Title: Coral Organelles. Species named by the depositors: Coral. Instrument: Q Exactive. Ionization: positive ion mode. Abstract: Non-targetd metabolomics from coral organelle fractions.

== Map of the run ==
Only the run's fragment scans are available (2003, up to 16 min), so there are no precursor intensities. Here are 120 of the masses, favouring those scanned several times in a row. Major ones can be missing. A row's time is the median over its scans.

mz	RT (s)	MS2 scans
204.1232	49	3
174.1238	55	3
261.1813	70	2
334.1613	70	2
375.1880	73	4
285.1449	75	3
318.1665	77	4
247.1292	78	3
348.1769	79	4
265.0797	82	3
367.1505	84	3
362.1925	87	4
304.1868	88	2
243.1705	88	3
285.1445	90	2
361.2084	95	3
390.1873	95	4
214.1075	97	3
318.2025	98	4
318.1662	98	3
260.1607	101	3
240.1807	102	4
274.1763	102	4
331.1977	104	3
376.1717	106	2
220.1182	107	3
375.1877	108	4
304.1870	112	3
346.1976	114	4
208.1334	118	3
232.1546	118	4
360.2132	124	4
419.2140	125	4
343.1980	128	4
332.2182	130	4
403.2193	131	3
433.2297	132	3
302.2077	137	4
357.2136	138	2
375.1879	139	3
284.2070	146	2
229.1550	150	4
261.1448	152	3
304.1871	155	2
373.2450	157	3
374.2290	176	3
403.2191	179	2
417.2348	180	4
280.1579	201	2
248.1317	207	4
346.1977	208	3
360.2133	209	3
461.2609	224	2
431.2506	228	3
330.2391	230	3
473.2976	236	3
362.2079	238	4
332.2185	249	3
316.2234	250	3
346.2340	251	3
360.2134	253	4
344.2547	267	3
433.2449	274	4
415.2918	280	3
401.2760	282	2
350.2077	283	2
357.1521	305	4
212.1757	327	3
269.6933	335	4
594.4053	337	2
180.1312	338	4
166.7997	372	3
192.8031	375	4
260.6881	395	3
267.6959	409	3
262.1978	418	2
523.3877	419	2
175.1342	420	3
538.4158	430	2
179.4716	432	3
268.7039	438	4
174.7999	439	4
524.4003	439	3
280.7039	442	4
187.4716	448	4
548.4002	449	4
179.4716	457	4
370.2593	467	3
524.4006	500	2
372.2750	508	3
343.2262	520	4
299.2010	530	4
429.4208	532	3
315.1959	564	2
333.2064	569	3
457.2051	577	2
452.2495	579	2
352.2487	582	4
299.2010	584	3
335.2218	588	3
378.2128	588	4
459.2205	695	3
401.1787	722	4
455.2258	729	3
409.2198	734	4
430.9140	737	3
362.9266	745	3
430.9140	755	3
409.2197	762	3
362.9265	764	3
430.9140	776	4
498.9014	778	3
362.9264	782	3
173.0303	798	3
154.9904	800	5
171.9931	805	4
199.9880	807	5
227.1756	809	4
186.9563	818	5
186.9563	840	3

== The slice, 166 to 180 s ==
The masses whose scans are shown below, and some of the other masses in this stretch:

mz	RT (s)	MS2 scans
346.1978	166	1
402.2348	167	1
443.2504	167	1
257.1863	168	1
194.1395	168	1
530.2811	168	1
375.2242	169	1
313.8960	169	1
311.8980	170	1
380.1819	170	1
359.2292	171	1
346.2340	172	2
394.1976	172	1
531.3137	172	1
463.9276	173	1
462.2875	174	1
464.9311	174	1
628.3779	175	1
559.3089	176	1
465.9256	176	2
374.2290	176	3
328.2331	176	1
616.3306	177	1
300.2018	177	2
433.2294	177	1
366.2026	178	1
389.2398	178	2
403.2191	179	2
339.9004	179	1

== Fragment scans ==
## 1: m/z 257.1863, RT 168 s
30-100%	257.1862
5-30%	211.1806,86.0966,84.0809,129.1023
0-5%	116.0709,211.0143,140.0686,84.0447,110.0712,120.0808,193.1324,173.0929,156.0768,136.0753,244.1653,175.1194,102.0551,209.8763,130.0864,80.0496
Ion C13H25N2O3+, likely [M+H]+ of C13H24N2O3; structure open. Class: Carboxylic acids and derivatives.
Annotated peaks: 257.1862 C13H25N2O3+ precursor; 211.1806 C12H23N2O+; 173.0929 C7H13N2O3+; 136.0753 C8H10NO+; 129.1023 C6H13N2O+; 120.0808 C8H10N+; 116.0709 C5H10NO2+; 102.0551 C4H8NO2+; 86.0966 C5H12N+; 84.0809 C5H10N+; 84.0447 C4H6NO+

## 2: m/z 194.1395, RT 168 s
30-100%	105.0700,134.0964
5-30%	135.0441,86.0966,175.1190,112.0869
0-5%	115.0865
By mass alone: 134.0964 C9H12N+, 112.0869 C5H10N3+, 86.0966 C5H12N+. Commonly read as 86.0966 (leucine or isoleucine immonium), though other structures fit.

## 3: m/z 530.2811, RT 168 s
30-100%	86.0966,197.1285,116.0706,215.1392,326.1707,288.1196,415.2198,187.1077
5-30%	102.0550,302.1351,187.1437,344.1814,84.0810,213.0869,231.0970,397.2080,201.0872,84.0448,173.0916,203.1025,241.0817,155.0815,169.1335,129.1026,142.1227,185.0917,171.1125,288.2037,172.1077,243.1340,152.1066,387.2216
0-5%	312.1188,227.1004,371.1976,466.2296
Ion C23H40N5O9+, likely [M+H]+ of C23H39N5O9; structure open. Class: Polypeptides.
Annotated peaks: 466.2296 C21H32N5O7+; 415.2198 C18H31N4O7+; 397.2080 C18H29N4O6+; 371.1976 C21H27N2O4+; 344.1814 C15H26N3O6+; 326.1707 C15H24N3O5+; 312.1188 C13H18N3O6+; 302.1351 C12H20N3O6+; 288.2037 C12H26N5O3+; 288.1196 C11H18N3O6+; 243.1340 C11H19N2O4+; 241.0817 C10H13N2O5+; 231.0970 C9H15N2O5+; 215.1392 C10H19N2O3+; 213.0869 C9H13N2O4+; 203.1025 C8H15N2O4+; 201.0872 C8H13N2O4+; 197.1285 C10H17N2O2+; 187.1437 C9H19N2O2+; 187.1077 C8H15N2O3+; 185.0917 C8H13N2O3+; 173.0916 C7H13N2O3+; 172.1077 C7H14N3O2+; 171.1125 C8H15N2O2+; 169.1335 C9H17N2O+; 155.0815 C7H11N2O2+; 152.1066 C9H14NO+; 142.1227 C8H16NO+; 129.1026 C6H13N2O+; 116.0706 C5H10NO2+; 102.0550 C4H8NO2+; 86.0966 C5H12N+; 84.0810 C5H10N+; 84.0448 C4H6NO+

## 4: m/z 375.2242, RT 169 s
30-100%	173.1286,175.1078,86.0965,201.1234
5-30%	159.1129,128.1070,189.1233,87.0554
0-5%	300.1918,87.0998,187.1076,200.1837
Ion C16H31N4O6+, likely [M+H]+ of C16H30N4O6; structure open.
Ranked candidates for C16H30N4O6 [M+H]+: CCC(C)C(NC(=O)C(N)CO)C(=O)NC(C(=O)NCC(=O)O)C(C)C (in silico), p=0.07; CC(C)CC(NC(=O)C(N)CO)C(=O)NC(C(=O)NCC(=O)O)C(C)C (in silico), p=0.05; not listed, p=0.88
Annotated peaks: 300.1918 C14H26N3O4+; 201.1234 C9H17N2O3+; 189.1233 C8H17N2O3+; 175.1078 C7H15N2O3+; 173.1286 C8H17N2O2+; 159.1129 C7H15N2O2+; 128.1070 C7H14NO+; 87.0554 C3H7N2O+; 86.0965 C5H12N+

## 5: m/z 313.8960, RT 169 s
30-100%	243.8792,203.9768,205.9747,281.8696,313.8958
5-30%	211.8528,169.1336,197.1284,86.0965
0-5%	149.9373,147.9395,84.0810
Likely inorganic or metal-containing ion.

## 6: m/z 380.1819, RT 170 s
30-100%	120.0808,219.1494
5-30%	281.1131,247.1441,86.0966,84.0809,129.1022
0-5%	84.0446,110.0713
Ion C18H26N3O6+, likely [M+H]+ of C18H25N3O6; structure open. Class: Polypeptides.
Ranked candidates for C18H25N3O6 [M+H]+: Phe-Val-Asp, CC(C)C(NC(=O)C(N)Cc1ccccc1)C(=O)NC(CC(=O)O)C(=O)O, p=0.19; Val-Phe-Asp, CC(C)C(N)C(=O)NC(Cc1ccccc1)C(=O)NC(CC(=O)O)C(=O)O, p=0.03; not listed, p=0.78
Annotated peaks: 281.1131 C13H17N2O5+; 247.1441 C14H19N2O2+; 219.1494 C13H19N2O+; 129.1022 C6H13N2O+; 120.0808 C8H10N+; 86.0966 C5H12N+; 84.0809 C5H10N+

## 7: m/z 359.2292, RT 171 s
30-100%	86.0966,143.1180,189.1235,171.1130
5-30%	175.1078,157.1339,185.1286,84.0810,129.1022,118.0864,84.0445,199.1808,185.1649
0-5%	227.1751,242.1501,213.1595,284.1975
Ion C16H31N4O5+, likely [M+H]+ of C16H30N4O5; structure open. Class: Polypeptides.
Annotated peaks: 227.1751 C12H23N2O2+; 199.1808 C11H23N2O+; 189.1235 C8H17N2O3+; 185.1649 C10H21N2O+; 185.1286 C9H17N2O2+; 175.1078 C7H15N2O3+; 171.1130 C8H15N2O2+; 157.1339 C8H17N2O+; 143.1180 C7H15N2O+; 129.1022 C6H13N2O+; 118.0864 C5H12NO2+; 86.0966 C5H12N+; 84.0810 C5H10N+; 84.0445 C4H6NO+

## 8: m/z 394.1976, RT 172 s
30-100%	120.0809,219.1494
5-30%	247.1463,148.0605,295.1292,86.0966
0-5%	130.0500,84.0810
Likely Val-Phe-Glu, CC(C)C(N)C(=O)NC(Cc1ccccc1)C(=O)NC(CCC(=O)O)C(=O)O or a close isomer (C19H27N3O6, [M+H]+). Class: Polypeptides.
Annotated peaks: 295.1292 C14H19N2O5+; 219.1494 C13H19N2O+; 148.0605 C5H10NO4+; 120.0809 C8H10N+; 86.0966 C5H12N+

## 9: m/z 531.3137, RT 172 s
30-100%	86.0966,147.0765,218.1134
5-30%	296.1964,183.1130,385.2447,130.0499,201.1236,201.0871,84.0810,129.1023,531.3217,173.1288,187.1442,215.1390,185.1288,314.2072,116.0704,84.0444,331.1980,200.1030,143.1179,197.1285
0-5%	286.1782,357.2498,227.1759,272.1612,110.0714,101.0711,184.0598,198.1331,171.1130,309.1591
Ion C23H43N6O8+, likely [M+H]+ of C23H42N6O8; structure open.
Annotated peaks: 385.2447 C18H33N4O5+; 357.2498 C17H33N4O4+; 331.1980 C14H27N4O5+; 314.2072 C15H28N3O4+; 296.1964 C15H26N3O3+; 272.1612 C12H22N3O4+; 227.1759 C12H23N2O2+; 218.1134 C8H16N3O4+; 215.1390 C10H19N2O3+; 201.1236 C9H17N2O3+; 201.0871 C8H13N2O4+; 200.1030 C8H14N3O3+; 197.1285 C10H17N2O2+; 187.1442 C9H19N2O2+; 185.1288 C9H17N2O2+; 183.1130 C9H15N2O2+; 173.1288 C8H17N2O2+; 147.0765 C5H11N2O3+; 143.1179 C7H15N2O+; 130.0499 C5H8NO3+; 129.1023 C6H13N2O+; 116.0704 C5H10NO2+; 110.0714 C5H8N3+; 86.0966 C5H12N+; 84.0810 C5H10N+; 84.0444 C4H6NO+

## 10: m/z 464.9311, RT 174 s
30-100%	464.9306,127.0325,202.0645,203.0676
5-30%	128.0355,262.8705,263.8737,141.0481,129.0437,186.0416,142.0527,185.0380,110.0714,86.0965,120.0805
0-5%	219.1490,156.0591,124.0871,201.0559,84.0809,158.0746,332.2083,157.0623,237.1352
By mass alone: 120.0805 C8H10N+, 110.0714 C5H8N3+, 86.0965 C5H12N+.

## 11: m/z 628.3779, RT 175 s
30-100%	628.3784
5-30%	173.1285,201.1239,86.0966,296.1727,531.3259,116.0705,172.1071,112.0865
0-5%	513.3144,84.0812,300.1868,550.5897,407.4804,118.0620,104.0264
By mass alone: 173.1285 C8H17N2O2+, 116.0705 C5H10NO2+, 112.0865 C5H10N3+, 86.0966 C5H12N+, 84.0812 C5H10N+. Commonly read as 86.0966 (leucine or isoleucine immonium), 84.0812 (lysine or pipecolate immonium), though other structures fit.

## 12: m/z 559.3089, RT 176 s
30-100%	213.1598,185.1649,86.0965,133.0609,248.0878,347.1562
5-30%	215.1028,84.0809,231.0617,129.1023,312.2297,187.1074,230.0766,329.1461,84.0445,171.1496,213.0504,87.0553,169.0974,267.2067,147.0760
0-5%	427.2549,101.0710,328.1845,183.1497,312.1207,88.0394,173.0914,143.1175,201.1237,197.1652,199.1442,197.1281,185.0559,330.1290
Ion C24H43N6O9+, likely [M+H]+ of C24H42N6O9; structure open. Class: Polypeptides.
Annotated peaks: 427.2549 C20H35N4O6+; 347.1562 C13H23N4O7+; 329.1461 C13H21N4O6+; 267.2067 C15H27N2O2+; 248.0878 C8H14N3O6+; 231.0617 C8H11N2O6+; 230.0766 C8H12N3O5+; 215.1028 C9H15N2O4+; 213.1598 C11H21N2O2+; 213.0504 C8H9N2O5+; 187.1074 C8H15N2O3+; 185.1649 C10H21N2O+; 171.1496 C9H19N2O+; 169.0974 C8H13N2O2+; 147.0760 C5H11N2O3+; 133.0609 C4H9N2O3+; 129.1023 C6H13N2O+; 101.0710 C4H9N2O+; 87.0553 C3H7N2O+; 86.0965 C5H12N+; 84.0809 C5H10N+; 84.0445 C4H6NO+

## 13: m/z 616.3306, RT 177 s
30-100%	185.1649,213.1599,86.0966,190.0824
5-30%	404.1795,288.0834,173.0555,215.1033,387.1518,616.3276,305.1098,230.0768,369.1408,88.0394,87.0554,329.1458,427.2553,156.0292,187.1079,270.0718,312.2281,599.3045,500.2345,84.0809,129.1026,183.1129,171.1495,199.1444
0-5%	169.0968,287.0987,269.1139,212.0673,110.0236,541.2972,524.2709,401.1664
Ion C26H46N7O10+, likely [M+H]+ of C26H45N7O10; structure open.
Annotated peaks: 616.3276 C26H46N7O10+ precursor; 599.3045 C26H43N6O10+; 541.2972 C24H41N6O8+; 524.2709 C24H38N5O8+; 500.2345 C21H34N5O9+; 404.1795 C17H28N2O9+•; 387.1518 C15H23N4O8+; 369.1408 C15H21N4O7+; 329.1458 C13H21N4O6+; 312.2281 C16H30N3O3+; 305.1098 C10H17N4O7+; 287.0987 C10H15N4O6+; 270.0718 C10H12N3O6+; 230.0768 C8H12N3O5+; 213.1599 C11H21N2O2+; 199.1444 C10H19N2O2+; 190.0824 C6H12N3O4+; 187.1079 C8H15N2O3+; 185.1649 C10H21N2O+; 183.1129 C9H15N2O2+; 173.0555 C6H9N2O4+; 171.1495 C9H19N2O+; 169.0968 C8H13N2O2+; 156.0292 C6H6NO4+; 129.1026 C6H13N2O+; 110.0236 C5H4NO2+; 88.0394 C3H6NO2+; 87.0554 C3H7N2O+; 86.0966 C5H12N+; 84.0809 C5H10N+

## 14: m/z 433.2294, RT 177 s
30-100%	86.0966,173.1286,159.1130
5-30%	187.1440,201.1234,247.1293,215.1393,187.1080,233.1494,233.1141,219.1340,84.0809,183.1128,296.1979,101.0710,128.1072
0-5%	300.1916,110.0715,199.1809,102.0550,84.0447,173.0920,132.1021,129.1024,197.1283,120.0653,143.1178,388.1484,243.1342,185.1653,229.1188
Ion C18H33N4O8+, likely [M+H]+ of C18H32N4O8; structure open.
Annotated peaks: 300.1916 C14H26N3O4+; 296.1979 C15H26N3O3+; 247.1293 C10H19N2O5+; 233.1494 C10H21N2O4+; 233.1141 C9H17N2O5+; 219.1340 C9H19N2O4+; 215.1393 C10H19N2O3+; 201.1234 C9H17N2O3+; 199.1809 C11H23N2O+; 187.1440 C9H19N2O2+; 187.1080 C8H15N2O3+; 183.1128 C9H15N2O2+; 173.1286 C8H17N2O2+; 173.0920 C7H13N2O3+; 159.1130 C7H15N2O2+; 128.1072 C7H14NO+; 110.0715 C5H8N3+; 102.0550 C4H8NO2+; 101.0710 C4H9N2O+; 86.0966 C5H12N+; 84.0809 C5H10N+; 84.0447 C4H6NO+

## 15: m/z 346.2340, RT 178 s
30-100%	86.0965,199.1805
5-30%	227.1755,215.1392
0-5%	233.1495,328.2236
Ion C16H32N3O5+, likely [M+H]+ of C16H31N3O5; structure open. Class: Polypeptides.
Annotated peaks: 328.2236 C16H30N3O4+; 233.1495 C10H21N2O4+; 227.1755 C12H23N2O2+; 215.1392 C10H19N2O3+; 199.1805 C11H23N2O+; 86.0965 C5H12N+

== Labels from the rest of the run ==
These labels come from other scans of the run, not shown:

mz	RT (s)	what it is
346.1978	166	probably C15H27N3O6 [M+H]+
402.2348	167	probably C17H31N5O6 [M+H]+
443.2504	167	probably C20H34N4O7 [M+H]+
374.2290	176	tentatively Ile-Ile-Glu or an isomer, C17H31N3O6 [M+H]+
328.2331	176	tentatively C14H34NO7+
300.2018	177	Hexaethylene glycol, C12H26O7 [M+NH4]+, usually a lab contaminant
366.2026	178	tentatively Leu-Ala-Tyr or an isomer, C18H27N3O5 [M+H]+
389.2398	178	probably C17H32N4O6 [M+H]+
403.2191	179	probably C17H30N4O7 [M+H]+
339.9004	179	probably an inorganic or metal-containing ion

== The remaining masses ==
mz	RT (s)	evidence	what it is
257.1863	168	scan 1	probably C13H24N2O3 [M+H]+
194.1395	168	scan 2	unassigned
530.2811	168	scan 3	probably C23H39N5O9 [M+H]+
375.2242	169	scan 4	probably C16H30N4O6 [M+H]+
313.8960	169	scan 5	probably an inorganic or metal-containing ion
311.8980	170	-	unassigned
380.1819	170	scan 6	probably C18H25N3O6 [M+H]+
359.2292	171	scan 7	probably C16H30N4O5 [M+H]+
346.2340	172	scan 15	probably C16H31N3O5 [M+H]+
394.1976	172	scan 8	likely Val-Phe-Glu or an isomer, C19H27N3O6 [M+H]+
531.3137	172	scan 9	probably C23H42N6O8 [M+H]+
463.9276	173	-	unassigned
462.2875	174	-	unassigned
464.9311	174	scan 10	unassigned
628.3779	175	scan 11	unassigned
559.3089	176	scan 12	probably C24H42N6O9 [M+H]+
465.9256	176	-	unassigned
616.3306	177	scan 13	probably C26H45N7O10 [M+H]+
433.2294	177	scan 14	probably C18H32N4O8 [M+H]+